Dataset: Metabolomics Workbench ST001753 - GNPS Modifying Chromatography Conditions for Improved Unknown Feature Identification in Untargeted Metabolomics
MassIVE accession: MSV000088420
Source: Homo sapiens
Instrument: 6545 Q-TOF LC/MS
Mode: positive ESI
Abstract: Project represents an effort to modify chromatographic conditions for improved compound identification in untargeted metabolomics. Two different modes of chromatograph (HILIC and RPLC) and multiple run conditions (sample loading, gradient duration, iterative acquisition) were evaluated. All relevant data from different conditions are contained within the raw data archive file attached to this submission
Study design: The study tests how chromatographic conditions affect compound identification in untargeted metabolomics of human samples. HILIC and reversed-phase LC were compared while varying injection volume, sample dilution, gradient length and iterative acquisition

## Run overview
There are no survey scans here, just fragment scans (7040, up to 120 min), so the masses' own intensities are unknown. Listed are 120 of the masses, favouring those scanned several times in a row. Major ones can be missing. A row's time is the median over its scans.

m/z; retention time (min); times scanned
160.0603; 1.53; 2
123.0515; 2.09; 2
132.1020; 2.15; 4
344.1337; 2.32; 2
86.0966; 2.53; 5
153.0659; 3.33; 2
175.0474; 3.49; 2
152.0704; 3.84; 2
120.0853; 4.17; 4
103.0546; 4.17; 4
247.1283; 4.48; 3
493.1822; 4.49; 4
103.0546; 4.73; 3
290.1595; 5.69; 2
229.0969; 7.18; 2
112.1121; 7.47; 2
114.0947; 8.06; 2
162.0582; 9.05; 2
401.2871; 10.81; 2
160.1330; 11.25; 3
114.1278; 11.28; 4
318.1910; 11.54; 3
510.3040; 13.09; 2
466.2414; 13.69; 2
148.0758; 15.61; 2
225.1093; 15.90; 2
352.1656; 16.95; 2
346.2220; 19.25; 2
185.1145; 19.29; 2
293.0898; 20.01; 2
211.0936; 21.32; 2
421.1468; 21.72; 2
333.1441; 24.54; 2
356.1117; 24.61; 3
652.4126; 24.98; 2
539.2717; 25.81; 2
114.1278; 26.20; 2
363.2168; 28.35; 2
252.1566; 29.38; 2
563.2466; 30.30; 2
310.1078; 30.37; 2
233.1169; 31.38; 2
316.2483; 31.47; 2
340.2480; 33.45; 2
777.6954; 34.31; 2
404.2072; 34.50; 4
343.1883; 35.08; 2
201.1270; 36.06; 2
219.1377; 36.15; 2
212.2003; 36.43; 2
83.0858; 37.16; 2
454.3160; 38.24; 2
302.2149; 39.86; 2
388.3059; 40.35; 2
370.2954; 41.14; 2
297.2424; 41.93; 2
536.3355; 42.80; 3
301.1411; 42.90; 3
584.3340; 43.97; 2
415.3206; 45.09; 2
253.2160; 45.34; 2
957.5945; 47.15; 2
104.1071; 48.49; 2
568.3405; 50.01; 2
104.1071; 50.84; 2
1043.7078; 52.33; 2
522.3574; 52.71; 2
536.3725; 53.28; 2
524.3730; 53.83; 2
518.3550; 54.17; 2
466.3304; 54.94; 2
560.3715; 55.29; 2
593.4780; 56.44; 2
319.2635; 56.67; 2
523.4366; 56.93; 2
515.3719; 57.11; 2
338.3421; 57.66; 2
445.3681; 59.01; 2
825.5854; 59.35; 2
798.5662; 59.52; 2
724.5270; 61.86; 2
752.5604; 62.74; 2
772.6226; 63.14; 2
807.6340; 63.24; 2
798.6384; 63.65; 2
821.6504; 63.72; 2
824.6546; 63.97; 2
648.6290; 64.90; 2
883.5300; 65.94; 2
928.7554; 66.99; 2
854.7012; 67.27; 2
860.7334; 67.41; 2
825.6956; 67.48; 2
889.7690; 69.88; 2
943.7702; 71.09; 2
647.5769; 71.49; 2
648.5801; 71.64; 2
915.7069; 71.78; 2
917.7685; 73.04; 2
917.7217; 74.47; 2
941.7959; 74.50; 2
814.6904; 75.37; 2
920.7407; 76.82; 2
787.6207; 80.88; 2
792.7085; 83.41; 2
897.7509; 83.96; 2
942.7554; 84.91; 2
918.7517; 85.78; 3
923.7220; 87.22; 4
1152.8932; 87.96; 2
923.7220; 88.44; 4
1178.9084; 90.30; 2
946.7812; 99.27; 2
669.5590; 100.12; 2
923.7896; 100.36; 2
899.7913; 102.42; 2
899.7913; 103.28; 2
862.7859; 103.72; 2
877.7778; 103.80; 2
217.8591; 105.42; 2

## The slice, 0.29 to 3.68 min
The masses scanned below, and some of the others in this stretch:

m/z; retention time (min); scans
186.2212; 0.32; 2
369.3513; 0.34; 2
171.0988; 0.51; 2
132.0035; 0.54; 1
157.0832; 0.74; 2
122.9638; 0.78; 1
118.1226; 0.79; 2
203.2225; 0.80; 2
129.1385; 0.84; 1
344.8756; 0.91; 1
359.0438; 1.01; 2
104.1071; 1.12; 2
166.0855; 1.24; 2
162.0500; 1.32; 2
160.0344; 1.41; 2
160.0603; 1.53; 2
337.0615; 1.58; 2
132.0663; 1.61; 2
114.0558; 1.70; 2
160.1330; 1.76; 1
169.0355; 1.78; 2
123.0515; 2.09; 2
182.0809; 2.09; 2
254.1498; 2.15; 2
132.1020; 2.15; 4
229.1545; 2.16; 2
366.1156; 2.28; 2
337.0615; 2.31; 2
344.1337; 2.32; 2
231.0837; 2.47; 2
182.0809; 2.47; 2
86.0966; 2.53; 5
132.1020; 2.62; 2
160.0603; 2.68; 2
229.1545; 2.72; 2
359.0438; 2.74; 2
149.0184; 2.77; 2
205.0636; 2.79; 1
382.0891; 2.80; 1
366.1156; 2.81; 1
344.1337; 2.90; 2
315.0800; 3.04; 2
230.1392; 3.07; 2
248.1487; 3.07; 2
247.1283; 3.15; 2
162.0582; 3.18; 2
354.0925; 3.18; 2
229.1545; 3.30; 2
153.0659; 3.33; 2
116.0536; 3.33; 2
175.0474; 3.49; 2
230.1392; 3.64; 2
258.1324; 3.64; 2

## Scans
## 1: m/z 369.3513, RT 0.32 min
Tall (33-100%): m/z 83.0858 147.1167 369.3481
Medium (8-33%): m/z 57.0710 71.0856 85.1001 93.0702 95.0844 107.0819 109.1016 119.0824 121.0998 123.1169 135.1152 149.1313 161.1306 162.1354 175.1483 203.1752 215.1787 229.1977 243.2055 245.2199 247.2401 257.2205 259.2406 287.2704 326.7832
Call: Low-mass fragments fit 147.1167 C11H15+, 123.1169 C9H15+, 109.1016 C8H13+, 93.0702 C7H9+, 83.0858 C6H11+, 71.0856 C5H11+. Tentative formulas, best first: C27H45+, score 0.44. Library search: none.

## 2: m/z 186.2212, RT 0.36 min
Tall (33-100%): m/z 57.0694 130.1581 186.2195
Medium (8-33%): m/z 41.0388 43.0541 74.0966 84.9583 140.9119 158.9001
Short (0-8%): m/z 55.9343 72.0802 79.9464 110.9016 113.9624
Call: Losses from the precursor: C4H8 to 130.1581. Tentative formulas, best first: C12H28N+, score 0.82. If right, neutral C12H27N, [M+H]+. If C12H28N+: assigned ions: 130.1581 C8H20N+, 74.0966 C4H12N+, 72.0802 C4H10N+, 57.0694 C4H9+, 43.0541 C3H7+, 41.0388 C3H5+. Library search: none.

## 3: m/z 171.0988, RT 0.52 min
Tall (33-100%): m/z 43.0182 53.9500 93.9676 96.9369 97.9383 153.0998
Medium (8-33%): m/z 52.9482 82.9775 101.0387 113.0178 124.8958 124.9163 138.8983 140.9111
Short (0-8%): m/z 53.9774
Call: No formula scored well. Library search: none.

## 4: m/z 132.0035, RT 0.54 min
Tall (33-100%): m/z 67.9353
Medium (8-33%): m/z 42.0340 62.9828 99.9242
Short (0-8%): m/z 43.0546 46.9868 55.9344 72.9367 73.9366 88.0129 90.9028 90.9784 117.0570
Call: Reads as inorganic or metal-containing ion.

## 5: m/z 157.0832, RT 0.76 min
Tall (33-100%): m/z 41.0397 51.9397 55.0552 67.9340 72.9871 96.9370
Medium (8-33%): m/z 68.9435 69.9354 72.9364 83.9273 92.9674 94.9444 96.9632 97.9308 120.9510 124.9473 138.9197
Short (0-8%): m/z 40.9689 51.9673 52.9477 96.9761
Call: Reads as inorganic or metal-containing ion. This scan alone may not settle the call.

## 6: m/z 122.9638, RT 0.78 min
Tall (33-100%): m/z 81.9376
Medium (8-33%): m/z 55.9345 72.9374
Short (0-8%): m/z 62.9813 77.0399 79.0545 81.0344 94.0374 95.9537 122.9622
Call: Reads as inorganic or metal-containing ion.

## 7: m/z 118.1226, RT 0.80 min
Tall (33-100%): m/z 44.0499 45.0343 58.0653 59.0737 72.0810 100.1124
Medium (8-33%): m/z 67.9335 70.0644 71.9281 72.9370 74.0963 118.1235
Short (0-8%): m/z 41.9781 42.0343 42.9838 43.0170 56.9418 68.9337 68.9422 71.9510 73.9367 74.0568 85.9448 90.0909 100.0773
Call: [M+H]+ of C6H15NO, probably N,N-Diethylethanolamine, CCN(CC)CCO. Class: Organonitrogen compounds.
Peak assignments:
- 42.0343: C2H4N+
- 44.0499: C2H6N+ (C4H10O lost)
- 45.0343: C2H5O+ (C4H11N lost)
- 58.0653: C3H8N+ (C3H8O lost)
- 70.0644: C4H8N+
- 72.0810: C4H10N+ (C2H6O lost)
- 74.0963: C4H12N+ (C2H4O lost)
- 100.1124: C6H14N+ (H2O lost)
- 118.1235: C6H16NO+ (precursor)
Structure candidates for C6H15NO [M+H]+, most likely first:
- N,N-Diethylethanolamine, CCN(CC)CCO (0.79)
- other (0.21)

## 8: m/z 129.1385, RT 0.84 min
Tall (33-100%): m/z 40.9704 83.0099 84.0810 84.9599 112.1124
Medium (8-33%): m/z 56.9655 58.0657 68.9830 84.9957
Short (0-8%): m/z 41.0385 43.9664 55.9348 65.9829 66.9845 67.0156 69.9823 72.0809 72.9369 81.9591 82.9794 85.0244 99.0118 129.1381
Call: Ion formula C7H17N2+; adduct and structure open. May be an in-source fragment. Some main peaks are unassigned, so the spectrum may be mixed.

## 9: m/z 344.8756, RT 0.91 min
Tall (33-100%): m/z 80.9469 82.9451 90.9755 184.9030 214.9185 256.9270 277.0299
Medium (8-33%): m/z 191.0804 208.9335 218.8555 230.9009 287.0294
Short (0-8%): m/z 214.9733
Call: Reads as inorganic or metal-containing ion.

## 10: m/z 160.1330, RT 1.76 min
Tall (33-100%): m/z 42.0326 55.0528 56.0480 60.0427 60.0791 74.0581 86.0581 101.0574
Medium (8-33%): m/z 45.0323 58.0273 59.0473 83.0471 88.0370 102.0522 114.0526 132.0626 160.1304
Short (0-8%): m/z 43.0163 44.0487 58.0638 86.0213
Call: Best ion formula, uncertain: C8H18NO2+. This spectrum alone may not be enough to confirm it. Some main peaks are unassigned, so the spectrum may be mixed.

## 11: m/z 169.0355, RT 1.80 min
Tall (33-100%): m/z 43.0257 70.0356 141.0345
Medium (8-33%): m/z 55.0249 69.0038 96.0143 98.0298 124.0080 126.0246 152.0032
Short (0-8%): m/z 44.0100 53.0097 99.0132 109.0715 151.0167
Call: Ion formula C5H5N4O3+; adduct and structure open. Some main peaks are unassigned, so the spectrum may be mixed.

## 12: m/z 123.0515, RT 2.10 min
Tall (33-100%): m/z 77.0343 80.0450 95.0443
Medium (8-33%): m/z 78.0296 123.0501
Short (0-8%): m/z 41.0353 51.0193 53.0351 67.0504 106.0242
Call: Losses from the precursor: HNCO to 80.0450, CH3NO to 78.0296. No formula scored well. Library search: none.

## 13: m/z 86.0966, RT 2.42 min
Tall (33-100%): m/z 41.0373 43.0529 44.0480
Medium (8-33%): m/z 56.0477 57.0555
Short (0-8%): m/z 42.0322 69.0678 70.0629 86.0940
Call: Ion formula C5H12N+; adduct and structure open. May be an in-source fragment.

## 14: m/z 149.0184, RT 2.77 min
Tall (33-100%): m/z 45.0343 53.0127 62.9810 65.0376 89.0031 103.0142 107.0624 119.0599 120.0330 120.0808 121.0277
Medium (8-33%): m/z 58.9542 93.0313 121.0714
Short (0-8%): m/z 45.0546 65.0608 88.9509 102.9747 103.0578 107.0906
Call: No formula scored well. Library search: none.

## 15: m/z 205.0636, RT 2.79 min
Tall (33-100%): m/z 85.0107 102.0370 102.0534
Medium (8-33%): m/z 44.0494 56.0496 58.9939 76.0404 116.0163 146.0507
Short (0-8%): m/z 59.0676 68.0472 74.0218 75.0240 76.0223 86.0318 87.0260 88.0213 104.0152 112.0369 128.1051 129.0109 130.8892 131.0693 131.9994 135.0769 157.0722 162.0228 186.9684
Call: C7H13N2O3S+; most likely C7H12N2O3S as [M+H]+. No structure assigned. Class: Carboxylic acids and derivatives.
Peak assignments:
- 44.0494: C2H6N+ (C5H7NO3S lost)
- 56.0496: C3H6N+ (C4H7NO3S lost)
- 58.9939: C2H3S+ (C5H10N2O3 lost)
- 76.0223: C2H6NS+ (C5H7NO3 lost)
- 85.0107: C4H5S+ (C3H8N2O3 lost)
- 88.0213: C3H6NS+ (C4H7NO3 lost)
- 102.0370: C4H8NS+ (C3H5NO3 lost)
- 116.0163: C4H6NOS+ (C3H7NO2 lost)
- 131.0693: C6H11O3+ (CH2N2S lost)
- 135.0769: C4H11N2O3+ (C3H2S lost)
Structure candidates for C7H12N2O3S [M+H]+, most likely first:
- 2-[(2-methyl-1,3-thiazolidine-4-carbonyl)amino]acetic acid, CC1NC(C(=O)NCC(=O)O)CS1 (0.24)
- C=CSCC(N)C(=O)NCC(=O)O (in silico) (0.04)
- other (0.72)

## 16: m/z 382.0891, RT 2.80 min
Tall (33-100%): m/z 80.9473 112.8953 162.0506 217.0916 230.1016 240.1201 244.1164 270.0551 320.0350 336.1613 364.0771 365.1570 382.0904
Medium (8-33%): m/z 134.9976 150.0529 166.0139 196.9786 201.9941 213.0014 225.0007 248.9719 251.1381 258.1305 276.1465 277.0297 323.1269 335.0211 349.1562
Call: Best ion formula, uncertain: C15H21KNO8+. This ion alone may not settle the call.

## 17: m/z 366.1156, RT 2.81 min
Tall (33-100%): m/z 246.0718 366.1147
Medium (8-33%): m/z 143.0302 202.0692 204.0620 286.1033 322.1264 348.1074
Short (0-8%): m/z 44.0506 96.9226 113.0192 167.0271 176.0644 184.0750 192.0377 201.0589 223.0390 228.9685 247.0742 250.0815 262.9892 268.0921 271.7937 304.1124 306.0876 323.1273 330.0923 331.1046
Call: [M+Na]+ of C15H21NO8; probably N-Fructosyl tyrosine, O=C(O)C(Cc1ccc(O)cc1)NCC1(O)OC(CO)C(O)C1O or a near isomer. Class: Carboxylic acids and derivatives. This ion alone may not settle the call.
Peak assignments:
- 143.0302: C4H8NaO4+
- 184.0750: C12H10NO+
- 204.0620: C9H11NNaO3+ (C6H10O5 lost)
- 246.0718: C10H14O7+•
- 286.1033: C14H17NNaO4+ (CH4O4 lost)
- 322.1264: C14H21NNaO6+ (CO2 lost)
- 366.1147: C15H21NNaO8+ (precursor)

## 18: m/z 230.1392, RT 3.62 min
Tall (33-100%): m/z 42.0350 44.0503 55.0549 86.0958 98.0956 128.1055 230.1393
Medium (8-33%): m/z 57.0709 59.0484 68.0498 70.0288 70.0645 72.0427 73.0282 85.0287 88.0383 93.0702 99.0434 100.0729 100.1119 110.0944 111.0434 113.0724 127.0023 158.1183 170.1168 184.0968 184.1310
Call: Best ion formula, uncertain: C11H20NO4+.
Peak assignments:
- 44.0503: C2H6N+ (C9H14O4 lost)
- 55.0549: C4H7+ (C7H13NO4 lost)
- 59.0484: C3H7O+ (C8H13NO3 lost)
- 68.0498: C4H6N+ (C7H14O4 lost)
- 70.0288: C3H4NO+ (C8H16O3 lost)
- 70.0645: C4H8N+ (C7H12O4 lost)
- 73.0282: C3H5O2+ (C8H15NO2 lost)
- 85.0287: C4H5O2+ (C7H15NO2 lost)
- 86.0958: C5H12N+ (C6H8O4 lost)
- 88.0383: C3H6NO2+ (C8H14O2 lost)
- 93.0702: C7H9+ (C4H11NO4 lost)
- 98.0956: C6H12N+ (C5H8O4 lost)
- 99.0434: C5H7O2+ (C6H13NO2 lost)
- 100.1119: C6H14N+ (C5H6O4 lost)
- 111.0434: C6H7O2+ (C5H13NO2 lost)
- 170.1168: C9H16NO2+ (C2H4O2 lost)
- 184.0968: C9H14NO3+ (C2H6O lost)
- 230.1393: C11H20NO4+ (precursor)

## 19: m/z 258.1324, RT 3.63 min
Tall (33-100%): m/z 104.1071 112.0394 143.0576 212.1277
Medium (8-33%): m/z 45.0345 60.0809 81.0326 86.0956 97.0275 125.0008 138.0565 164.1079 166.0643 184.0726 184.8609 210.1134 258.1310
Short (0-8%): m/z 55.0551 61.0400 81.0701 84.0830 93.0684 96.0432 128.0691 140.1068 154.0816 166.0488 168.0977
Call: Low-mass fragments fit 140.1068 C8H14NO+, 112.0394 C5H6NO2+, 104.1071 C5H14NO+, 86.0956 C5H12N+, 81.0701 C6H9+, 60.0809 C3H10N+. Possible markers: 104.1071 (choline). Tentative formulas, best first: C12H20NO5+, score 0.31. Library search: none.

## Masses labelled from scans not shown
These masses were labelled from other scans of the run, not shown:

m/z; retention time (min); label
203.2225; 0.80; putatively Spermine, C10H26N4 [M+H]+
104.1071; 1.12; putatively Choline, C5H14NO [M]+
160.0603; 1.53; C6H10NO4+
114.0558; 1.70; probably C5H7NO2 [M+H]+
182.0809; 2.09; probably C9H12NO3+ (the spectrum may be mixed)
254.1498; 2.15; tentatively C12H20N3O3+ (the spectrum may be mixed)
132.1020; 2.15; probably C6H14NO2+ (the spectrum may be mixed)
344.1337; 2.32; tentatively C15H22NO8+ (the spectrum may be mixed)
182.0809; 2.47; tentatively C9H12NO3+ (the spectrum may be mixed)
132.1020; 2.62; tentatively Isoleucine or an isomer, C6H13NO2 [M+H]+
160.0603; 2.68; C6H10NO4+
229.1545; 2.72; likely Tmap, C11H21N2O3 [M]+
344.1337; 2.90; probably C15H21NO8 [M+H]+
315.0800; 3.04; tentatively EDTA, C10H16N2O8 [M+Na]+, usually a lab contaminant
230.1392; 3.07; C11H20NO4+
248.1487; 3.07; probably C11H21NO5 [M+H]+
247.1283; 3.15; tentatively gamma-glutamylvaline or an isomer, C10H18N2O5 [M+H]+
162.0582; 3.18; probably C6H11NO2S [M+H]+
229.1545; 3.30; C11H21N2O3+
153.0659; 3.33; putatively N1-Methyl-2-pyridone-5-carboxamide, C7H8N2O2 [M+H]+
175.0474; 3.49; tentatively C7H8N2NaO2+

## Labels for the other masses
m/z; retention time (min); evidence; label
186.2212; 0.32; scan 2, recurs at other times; unassigned (perhaps background, or a peak's tail)
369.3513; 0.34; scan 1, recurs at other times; unassigned (perhaps background, or a peak's tail)
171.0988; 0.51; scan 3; unassigned
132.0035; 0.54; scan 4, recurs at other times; probably an inorganic or metal-containing ion (perhaps background, or a peak's tail)
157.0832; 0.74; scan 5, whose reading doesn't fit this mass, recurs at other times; unassigned (perhaps background, or a peak's tail)
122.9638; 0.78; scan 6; probably an inorganic or metal-containing ion
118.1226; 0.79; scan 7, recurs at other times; likely N,N-Diethylethanolamine, C6H15NO [M+H]+, usually a lab contaminant (perhaps background, or a peak's tail)
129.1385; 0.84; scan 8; probably C7H17N2+ (the spectrum may be mixed)
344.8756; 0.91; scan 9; probably an inorganic or metal-containing ion
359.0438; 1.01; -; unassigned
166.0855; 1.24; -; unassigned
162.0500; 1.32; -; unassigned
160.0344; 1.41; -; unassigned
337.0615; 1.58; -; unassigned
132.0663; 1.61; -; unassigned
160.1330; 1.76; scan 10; tentatively C8H18NO2+ (the spectrum may be mixed)
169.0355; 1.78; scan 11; probably C5H5N4O3+ (the spectrum may be mixed)
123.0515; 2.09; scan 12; unassigned
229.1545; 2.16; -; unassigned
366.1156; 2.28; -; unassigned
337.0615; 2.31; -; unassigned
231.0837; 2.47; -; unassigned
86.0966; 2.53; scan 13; probably C5H12N+
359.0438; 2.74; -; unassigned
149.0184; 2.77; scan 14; unassigned
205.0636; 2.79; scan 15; probably C7H12N2O3S [M+H]+
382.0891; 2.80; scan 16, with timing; probably [M+K]+ of the molecule that gives 366.1156 (likely N-Fructosyl tyrosine or an isomer)
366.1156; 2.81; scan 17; likely N-Fructosyl tyrosine or an isomer, C15H21NO8 [M+Na]+
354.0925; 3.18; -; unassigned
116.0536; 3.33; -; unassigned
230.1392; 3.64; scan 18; tentatively C11H20NO4+
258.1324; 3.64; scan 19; unassigned

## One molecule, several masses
- At 2.81 min, 2 masses probably come from one molecule, likely N-Fructosyl tyrosine or an isomer (C15H21NO8): 366.1156 [M+Na]+ and 382.0891 [M+K]+.